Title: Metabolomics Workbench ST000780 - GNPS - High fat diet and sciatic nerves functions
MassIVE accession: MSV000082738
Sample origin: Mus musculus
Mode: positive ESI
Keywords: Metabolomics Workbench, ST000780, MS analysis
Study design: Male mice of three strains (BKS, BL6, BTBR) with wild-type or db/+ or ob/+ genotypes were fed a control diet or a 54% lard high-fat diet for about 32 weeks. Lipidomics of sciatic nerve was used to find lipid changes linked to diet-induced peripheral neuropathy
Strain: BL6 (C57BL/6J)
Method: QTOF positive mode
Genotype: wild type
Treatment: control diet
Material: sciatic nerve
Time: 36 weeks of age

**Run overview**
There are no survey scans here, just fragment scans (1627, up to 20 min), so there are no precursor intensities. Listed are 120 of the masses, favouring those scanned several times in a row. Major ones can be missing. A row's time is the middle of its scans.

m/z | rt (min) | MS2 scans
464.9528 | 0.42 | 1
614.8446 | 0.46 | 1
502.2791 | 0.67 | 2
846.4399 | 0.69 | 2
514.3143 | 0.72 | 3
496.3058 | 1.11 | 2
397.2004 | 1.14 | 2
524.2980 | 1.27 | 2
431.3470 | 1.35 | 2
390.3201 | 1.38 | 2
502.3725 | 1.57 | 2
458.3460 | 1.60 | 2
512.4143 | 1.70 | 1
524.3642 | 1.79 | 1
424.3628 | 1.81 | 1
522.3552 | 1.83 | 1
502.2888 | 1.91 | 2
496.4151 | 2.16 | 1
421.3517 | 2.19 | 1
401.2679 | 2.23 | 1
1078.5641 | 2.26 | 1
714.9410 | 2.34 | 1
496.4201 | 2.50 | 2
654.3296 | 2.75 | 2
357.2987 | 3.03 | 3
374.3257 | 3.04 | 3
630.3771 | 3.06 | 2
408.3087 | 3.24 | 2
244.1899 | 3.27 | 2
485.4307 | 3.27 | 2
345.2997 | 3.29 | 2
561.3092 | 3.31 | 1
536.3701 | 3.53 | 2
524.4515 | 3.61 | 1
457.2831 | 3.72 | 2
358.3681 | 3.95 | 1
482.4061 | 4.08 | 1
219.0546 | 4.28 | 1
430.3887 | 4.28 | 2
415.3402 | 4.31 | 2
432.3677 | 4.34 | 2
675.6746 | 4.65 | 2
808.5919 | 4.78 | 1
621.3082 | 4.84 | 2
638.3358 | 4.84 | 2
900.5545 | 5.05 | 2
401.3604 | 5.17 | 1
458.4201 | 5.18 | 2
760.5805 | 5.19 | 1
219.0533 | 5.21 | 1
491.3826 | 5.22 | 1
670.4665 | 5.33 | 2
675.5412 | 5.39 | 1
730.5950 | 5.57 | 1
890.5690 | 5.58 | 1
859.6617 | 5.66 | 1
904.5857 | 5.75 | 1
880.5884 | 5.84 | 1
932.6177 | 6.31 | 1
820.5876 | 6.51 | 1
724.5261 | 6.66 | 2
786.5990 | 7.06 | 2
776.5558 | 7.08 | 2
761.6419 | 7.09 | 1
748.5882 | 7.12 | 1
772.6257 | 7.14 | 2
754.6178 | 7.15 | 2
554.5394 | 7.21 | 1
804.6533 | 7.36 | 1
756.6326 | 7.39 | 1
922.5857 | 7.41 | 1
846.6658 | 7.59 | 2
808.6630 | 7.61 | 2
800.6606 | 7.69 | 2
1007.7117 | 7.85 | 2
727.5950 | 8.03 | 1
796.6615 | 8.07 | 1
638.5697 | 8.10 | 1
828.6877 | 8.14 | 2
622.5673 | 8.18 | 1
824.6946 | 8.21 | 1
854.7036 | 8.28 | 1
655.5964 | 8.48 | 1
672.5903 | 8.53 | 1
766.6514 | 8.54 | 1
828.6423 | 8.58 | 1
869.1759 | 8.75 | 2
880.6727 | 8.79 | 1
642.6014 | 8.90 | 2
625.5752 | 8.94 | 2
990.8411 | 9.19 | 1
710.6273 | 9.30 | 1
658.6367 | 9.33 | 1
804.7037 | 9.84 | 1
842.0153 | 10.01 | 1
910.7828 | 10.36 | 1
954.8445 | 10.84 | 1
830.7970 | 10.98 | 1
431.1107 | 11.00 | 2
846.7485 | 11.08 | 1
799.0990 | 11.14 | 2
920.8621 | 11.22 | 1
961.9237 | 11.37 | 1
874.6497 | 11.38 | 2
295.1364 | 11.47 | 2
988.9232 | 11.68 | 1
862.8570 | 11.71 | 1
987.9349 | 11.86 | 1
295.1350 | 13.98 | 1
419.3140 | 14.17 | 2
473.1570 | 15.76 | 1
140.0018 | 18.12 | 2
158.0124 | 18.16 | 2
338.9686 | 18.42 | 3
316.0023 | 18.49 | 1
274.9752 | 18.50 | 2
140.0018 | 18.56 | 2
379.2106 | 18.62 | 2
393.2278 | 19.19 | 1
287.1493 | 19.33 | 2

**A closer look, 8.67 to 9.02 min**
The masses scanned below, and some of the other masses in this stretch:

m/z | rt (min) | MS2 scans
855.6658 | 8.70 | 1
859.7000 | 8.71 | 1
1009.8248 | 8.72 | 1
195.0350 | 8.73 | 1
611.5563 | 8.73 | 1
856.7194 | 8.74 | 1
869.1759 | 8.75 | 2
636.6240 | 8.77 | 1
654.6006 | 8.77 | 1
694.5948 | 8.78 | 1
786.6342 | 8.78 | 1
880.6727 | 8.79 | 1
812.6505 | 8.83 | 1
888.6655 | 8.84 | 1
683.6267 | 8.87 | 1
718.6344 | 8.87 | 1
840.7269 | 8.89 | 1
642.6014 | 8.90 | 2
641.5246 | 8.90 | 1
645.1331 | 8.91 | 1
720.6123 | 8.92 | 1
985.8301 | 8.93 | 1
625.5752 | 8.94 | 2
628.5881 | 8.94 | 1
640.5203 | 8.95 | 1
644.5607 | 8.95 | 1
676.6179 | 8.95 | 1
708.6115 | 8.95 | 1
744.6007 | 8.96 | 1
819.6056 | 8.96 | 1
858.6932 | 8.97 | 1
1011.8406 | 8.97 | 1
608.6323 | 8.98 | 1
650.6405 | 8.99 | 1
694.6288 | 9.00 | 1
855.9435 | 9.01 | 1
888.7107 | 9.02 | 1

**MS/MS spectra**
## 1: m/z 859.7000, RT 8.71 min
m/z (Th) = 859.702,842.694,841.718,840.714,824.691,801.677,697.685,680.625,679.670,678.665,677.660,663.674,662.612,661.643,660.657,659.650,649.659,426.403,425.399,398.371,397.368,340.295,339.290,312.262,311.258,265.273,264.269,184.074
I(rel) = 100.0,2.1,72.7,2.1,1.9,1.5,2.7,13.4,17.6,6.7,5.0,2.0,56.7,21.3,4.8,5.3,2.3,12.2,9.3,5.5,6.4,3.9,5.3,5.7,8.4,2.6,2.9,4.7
Tentative composition C49H97NO8P+. What was isolated is the M+1 isotope of that ion.

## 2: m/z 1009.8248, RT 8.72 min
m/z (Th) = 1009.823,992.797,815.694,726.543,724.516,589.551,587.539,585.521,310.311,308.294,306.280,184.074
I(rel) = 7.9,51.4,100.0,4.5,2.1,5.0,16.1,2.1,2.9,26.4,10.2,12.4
Tentative composition C59H114N2O8P+. This ion alone may not settle the call.
Assigned peaks: 1009.823 precursor; 726.543 C41H77NO7P+; 308.294 C20H38NO+; 306.280 C20H36NO+; 184.074 C5H15NO4P+

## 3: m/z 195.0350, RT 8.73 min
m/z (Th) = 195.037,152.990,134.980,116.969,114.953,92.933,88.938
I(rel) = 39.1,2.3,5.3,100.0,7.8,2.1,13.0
Likely inorganic or metal-containing ion.

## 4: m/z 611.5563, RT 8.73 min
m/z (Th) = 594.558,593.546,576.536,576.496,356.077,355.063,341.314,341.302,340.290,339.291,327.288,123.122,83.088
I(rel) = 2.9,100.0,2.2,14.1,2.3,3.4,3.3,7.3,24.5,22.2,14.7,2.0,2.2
Tentative composition C38H75O5+. A better scan would help confirm this.

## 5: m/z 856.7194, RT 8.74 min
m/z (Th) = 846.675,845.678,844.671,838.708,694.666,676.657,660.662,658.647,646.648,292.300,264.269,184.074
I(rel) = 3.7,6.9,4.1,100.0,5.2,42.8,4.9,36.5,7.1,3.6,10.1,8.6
The ion is C50H98NO9+.

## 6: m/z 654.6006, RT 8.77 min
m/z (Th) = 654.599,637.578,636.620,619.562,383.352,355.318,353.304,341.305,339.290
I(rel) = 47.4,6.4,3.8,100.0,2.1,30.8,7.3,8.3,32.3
The fragments point to diacylglycerol: DG 18:1_19:0, C40H76O5, [M+NH4]+. Double-bond positions are not determined.
Assigned peaks: 654.599 precursor; 637.578 C40H77O5+; 353.304 C22H41O3+; 341.305 C21H41O3+; 339.290 C21H39O3+

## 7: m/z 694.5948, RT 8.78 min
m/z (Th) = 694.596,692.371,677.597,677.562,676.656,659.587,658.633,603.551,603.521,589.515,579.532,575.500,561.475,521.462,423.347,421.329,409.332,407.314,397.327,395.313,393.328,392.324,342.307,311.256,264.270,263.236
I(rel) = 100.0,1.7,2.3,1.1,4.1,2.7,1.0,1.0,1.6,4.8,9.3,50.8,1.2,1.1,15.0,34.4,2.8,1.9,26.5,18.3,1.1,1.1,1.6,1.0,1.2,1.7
Ion C42H80NO6+, likely [M+NH4]+ of C42H76O6; structure open.
Assigned peaks: 694.596 precursor; 579.532 C37H71O4+; 575.500 C37H67O4+; 423.347 C26H47O4+; 421.329 C26H45O4+; 409.332 C25H45O4+; 395.313 C24H43O4+

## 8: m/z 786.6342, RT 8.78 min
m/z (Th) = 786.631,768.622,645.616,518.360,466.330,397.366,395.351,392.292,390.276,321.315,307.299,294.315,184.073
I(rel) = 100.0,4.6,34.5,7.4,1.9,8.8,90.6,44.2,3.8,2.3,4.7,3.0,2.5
Level 3: C45H88NO7P | [M+H]+ | PE O-40:2 or isomer. Sum composition; the individual chains are not resolved. Compound class: ether phosphatidylethanolamine.
Assigned peaks: 786.631 precursor; 645.616 C43H81O3+; 518.360 C27H53NO6P+; 466.330 C23H49NO6P+; 397.366 C25H49O3+; 395.351 C25H47O3+; 392.292 C20H43NO4P+; 390.276 C20H41NO4P+; 321.315 C22H41O+; 307.299 C21H39O+; 294.315 C20H40N+; 184.073 C5H15NO4P+

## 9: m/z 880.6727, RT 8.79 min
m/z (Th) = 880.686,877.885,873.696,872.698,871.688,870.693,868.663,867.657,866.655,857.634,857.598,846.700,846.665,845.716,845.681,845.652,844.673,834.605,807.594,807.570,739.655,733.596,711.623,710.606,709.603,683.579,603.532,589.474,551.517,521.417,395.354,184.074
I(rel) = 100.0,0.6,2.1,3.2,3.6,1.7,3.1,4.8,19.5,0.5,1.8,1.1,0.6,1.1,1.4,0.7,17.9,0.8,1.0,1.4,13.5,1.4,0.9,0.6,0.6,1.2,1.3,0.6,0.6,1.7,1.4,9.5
Tentative composition C49H96NNaO8P+. This ion alone may not settle the call.

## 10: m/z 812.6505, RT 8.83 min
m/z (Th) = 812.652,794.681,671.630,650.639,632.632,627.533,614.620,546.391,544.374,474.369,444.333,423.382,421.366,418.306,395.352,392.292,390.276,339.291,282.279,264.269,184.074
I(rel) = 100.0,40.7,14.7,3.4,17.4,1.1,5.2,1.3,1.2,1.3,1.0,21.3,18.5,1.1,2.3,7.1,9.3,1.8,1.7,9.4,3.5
The ion is C47H91NO7P+. Likely class: Glycerophospholipids.
Assigned peaks: 812.652 precursor; 423.382 C27H51O3+; 421.366 C27H49O3+; 395.352 C25H47O3+; 392.292 C20H43NO4P+; 390.276 C20H41NO4P+; 339.291 C21H39O3+; 282.279 C18H36NO+; 264.269 C18H34N+; 184.074 C5H15NO4P+

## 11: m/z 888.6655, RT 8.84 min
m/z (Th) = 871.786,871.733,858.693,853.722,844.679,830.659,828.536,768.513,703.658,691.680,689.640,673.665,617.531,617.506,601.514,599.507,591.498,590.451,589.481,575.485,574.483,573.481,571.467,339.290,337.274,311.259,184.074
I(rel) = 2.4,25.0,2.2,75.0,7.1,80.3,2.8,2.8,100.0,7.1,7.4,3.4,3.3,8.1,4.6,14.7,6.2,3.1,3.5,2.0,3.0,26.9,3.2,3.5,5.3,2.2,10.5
Fragments are those of a phosphatidylserine. Mass fits PS 43:1, C49H94NO10P, as [M+H]+. Only the total of carbons and double bonds is known.
Assigned peaks: 844.679 C48H95NO8P+; 830.659 C47H93NO8P+; 591.498 C37H67O5+; 573.481 C36H63NO4+•; 337.274 C21H37O3+

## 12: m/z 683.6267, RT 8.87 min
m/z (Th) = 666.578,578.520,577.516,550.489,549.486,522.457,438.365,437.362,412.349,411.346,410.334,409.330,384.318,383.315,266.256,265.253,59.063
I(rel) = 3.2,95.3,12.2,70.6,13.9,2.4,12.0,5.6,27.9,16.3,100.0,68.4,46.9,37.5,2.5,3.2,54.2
The ion is C41H83N2O5+. This ion alone may not settle the call. Some main peaks are unassigned, so the spectrum may be mixed.

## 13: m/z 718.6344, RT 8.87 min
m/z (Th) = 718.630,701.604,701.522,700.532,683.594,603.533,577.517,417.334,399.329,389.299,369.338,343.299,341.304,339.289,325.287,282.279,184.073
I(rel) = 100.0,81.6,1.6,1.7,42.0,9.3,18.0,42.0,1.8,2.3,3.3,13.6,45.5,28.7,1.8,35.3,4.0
Precursor ion composition C45H84NO5+; no structure assigned.
Assigned peaks: 718.630 precursor; 683.594 C45H79O4+; 603.533 C39H71O4+; 577.517 C37H69O4+; 417.334 C27H45O3+; 369.338 C23H45O3+; 343.299 C24H39O+; 341.304 C21H41O3+; 339.289 C21H39O3+; 282.279 C18H36NO+

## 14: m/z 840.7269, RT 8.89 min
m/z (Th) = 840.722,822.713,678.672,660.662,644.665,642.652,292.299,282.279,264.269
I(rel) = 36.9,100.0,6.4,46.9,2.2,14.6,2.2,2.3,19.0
The ion is C50H98NO8+.

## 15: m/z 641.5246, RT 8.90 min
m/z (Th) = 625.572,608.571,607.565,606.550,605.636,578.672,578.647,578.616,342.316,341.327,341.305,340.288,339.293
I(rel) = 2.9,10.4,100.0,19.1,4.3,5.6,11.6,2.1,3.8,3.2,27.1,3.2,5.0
Likely inorganic or metal-containing ion.

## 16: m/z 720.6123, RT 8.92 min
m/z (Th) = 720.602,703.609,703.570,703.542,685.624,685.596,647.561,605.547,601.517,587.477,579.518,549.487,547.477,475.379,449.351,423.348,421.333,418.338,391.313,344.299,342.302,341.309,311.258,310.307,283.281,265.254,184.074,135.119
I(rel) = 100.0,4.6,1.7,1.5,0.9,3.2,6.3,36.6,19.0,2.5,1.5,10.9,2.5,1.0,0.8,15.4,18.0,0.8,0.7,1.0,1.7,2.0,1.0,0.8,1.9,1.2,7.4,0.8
Lipid: TG 41:3 (C44H78O6, [M+NH4]+).
Assigned peaks: 703.609 C44H81NO5+•; 647.561 C41H75O5+; 601.517 C39H69O4+; 549.487 C35H65O4+; 547.477 C35H63O4+; 423.348 C26H47O4+; 421.333 C26H45O4+; 342.302 C20H40NO3+

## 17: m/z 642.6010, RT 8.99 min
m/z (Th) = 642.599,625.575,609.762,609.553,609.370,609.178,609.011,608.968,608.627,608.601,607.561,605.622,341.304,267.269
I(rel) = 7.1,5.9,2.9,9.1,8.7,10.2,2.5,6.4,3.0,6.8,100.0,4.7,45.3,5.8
Tentative composition C39H80NO5+. This ion alone may not settle the call.

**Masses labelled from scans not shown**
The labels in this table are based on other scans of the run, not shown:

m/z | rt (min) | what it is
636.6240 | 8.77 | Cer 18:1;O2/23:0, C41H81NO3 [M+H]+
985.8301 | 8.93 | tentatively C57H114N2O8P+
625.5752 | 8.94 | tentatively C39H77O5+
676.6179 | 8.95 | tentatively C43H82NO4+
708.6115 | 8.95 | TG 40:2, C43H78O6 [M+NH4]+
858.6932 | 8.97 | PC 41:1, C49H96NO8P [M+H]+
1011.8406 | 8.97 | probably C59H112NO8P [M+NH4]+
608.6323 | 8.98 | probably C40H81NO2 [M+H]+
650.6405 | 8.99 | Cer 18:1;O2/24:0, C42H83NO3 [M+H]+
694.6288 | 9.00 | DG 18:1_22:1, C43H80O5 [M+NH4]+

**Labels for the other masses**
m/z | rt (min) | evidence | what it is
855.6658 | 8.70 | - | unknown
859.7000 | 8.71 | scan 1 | perhaps an isotope peak of C49H97NO8P+
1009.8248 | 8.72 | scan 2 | tentatively C59H114N2O8P+
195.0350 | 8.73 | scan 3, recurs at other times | probably an inorganic or metal-containing ion (perhaps background, or a peak's tail)
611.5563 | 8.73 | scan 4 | tentatively C38H75O5+
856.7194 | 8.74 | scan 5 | probably C50H98NO9+
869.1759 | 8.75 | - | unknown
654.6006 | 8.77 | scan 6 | DG 18:1_19:0, C40H76O5 [M+NH4]+
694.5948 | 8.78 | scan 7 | probably C42H76O6 [M+NH4]+
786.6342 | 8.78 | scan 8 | tentatively PE O-40:2 or an isomer, C45H88NO7P [M+H]+
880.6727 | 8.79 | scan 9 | tentatively C49H96NNaO8P+
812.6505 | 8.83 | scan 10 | C47H91NO7P+
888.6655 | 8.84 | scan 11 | PS 43:1, C49H94NO10P [M+H]+
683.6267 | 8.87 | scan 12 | probably C41H83N2O5+ (the spectrum may be mixed)
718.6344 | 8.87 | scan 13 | C45H84NO5+
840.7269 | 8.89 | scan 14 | probably C50H98NO8+
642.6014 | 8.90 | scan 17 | tentatively C39H80NO5+
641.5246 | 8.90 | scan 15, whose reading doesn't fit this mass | unknown
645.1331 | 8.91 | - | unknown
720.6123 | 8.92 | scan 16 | TG 41:3, C44H78O6 [M+NH4]+
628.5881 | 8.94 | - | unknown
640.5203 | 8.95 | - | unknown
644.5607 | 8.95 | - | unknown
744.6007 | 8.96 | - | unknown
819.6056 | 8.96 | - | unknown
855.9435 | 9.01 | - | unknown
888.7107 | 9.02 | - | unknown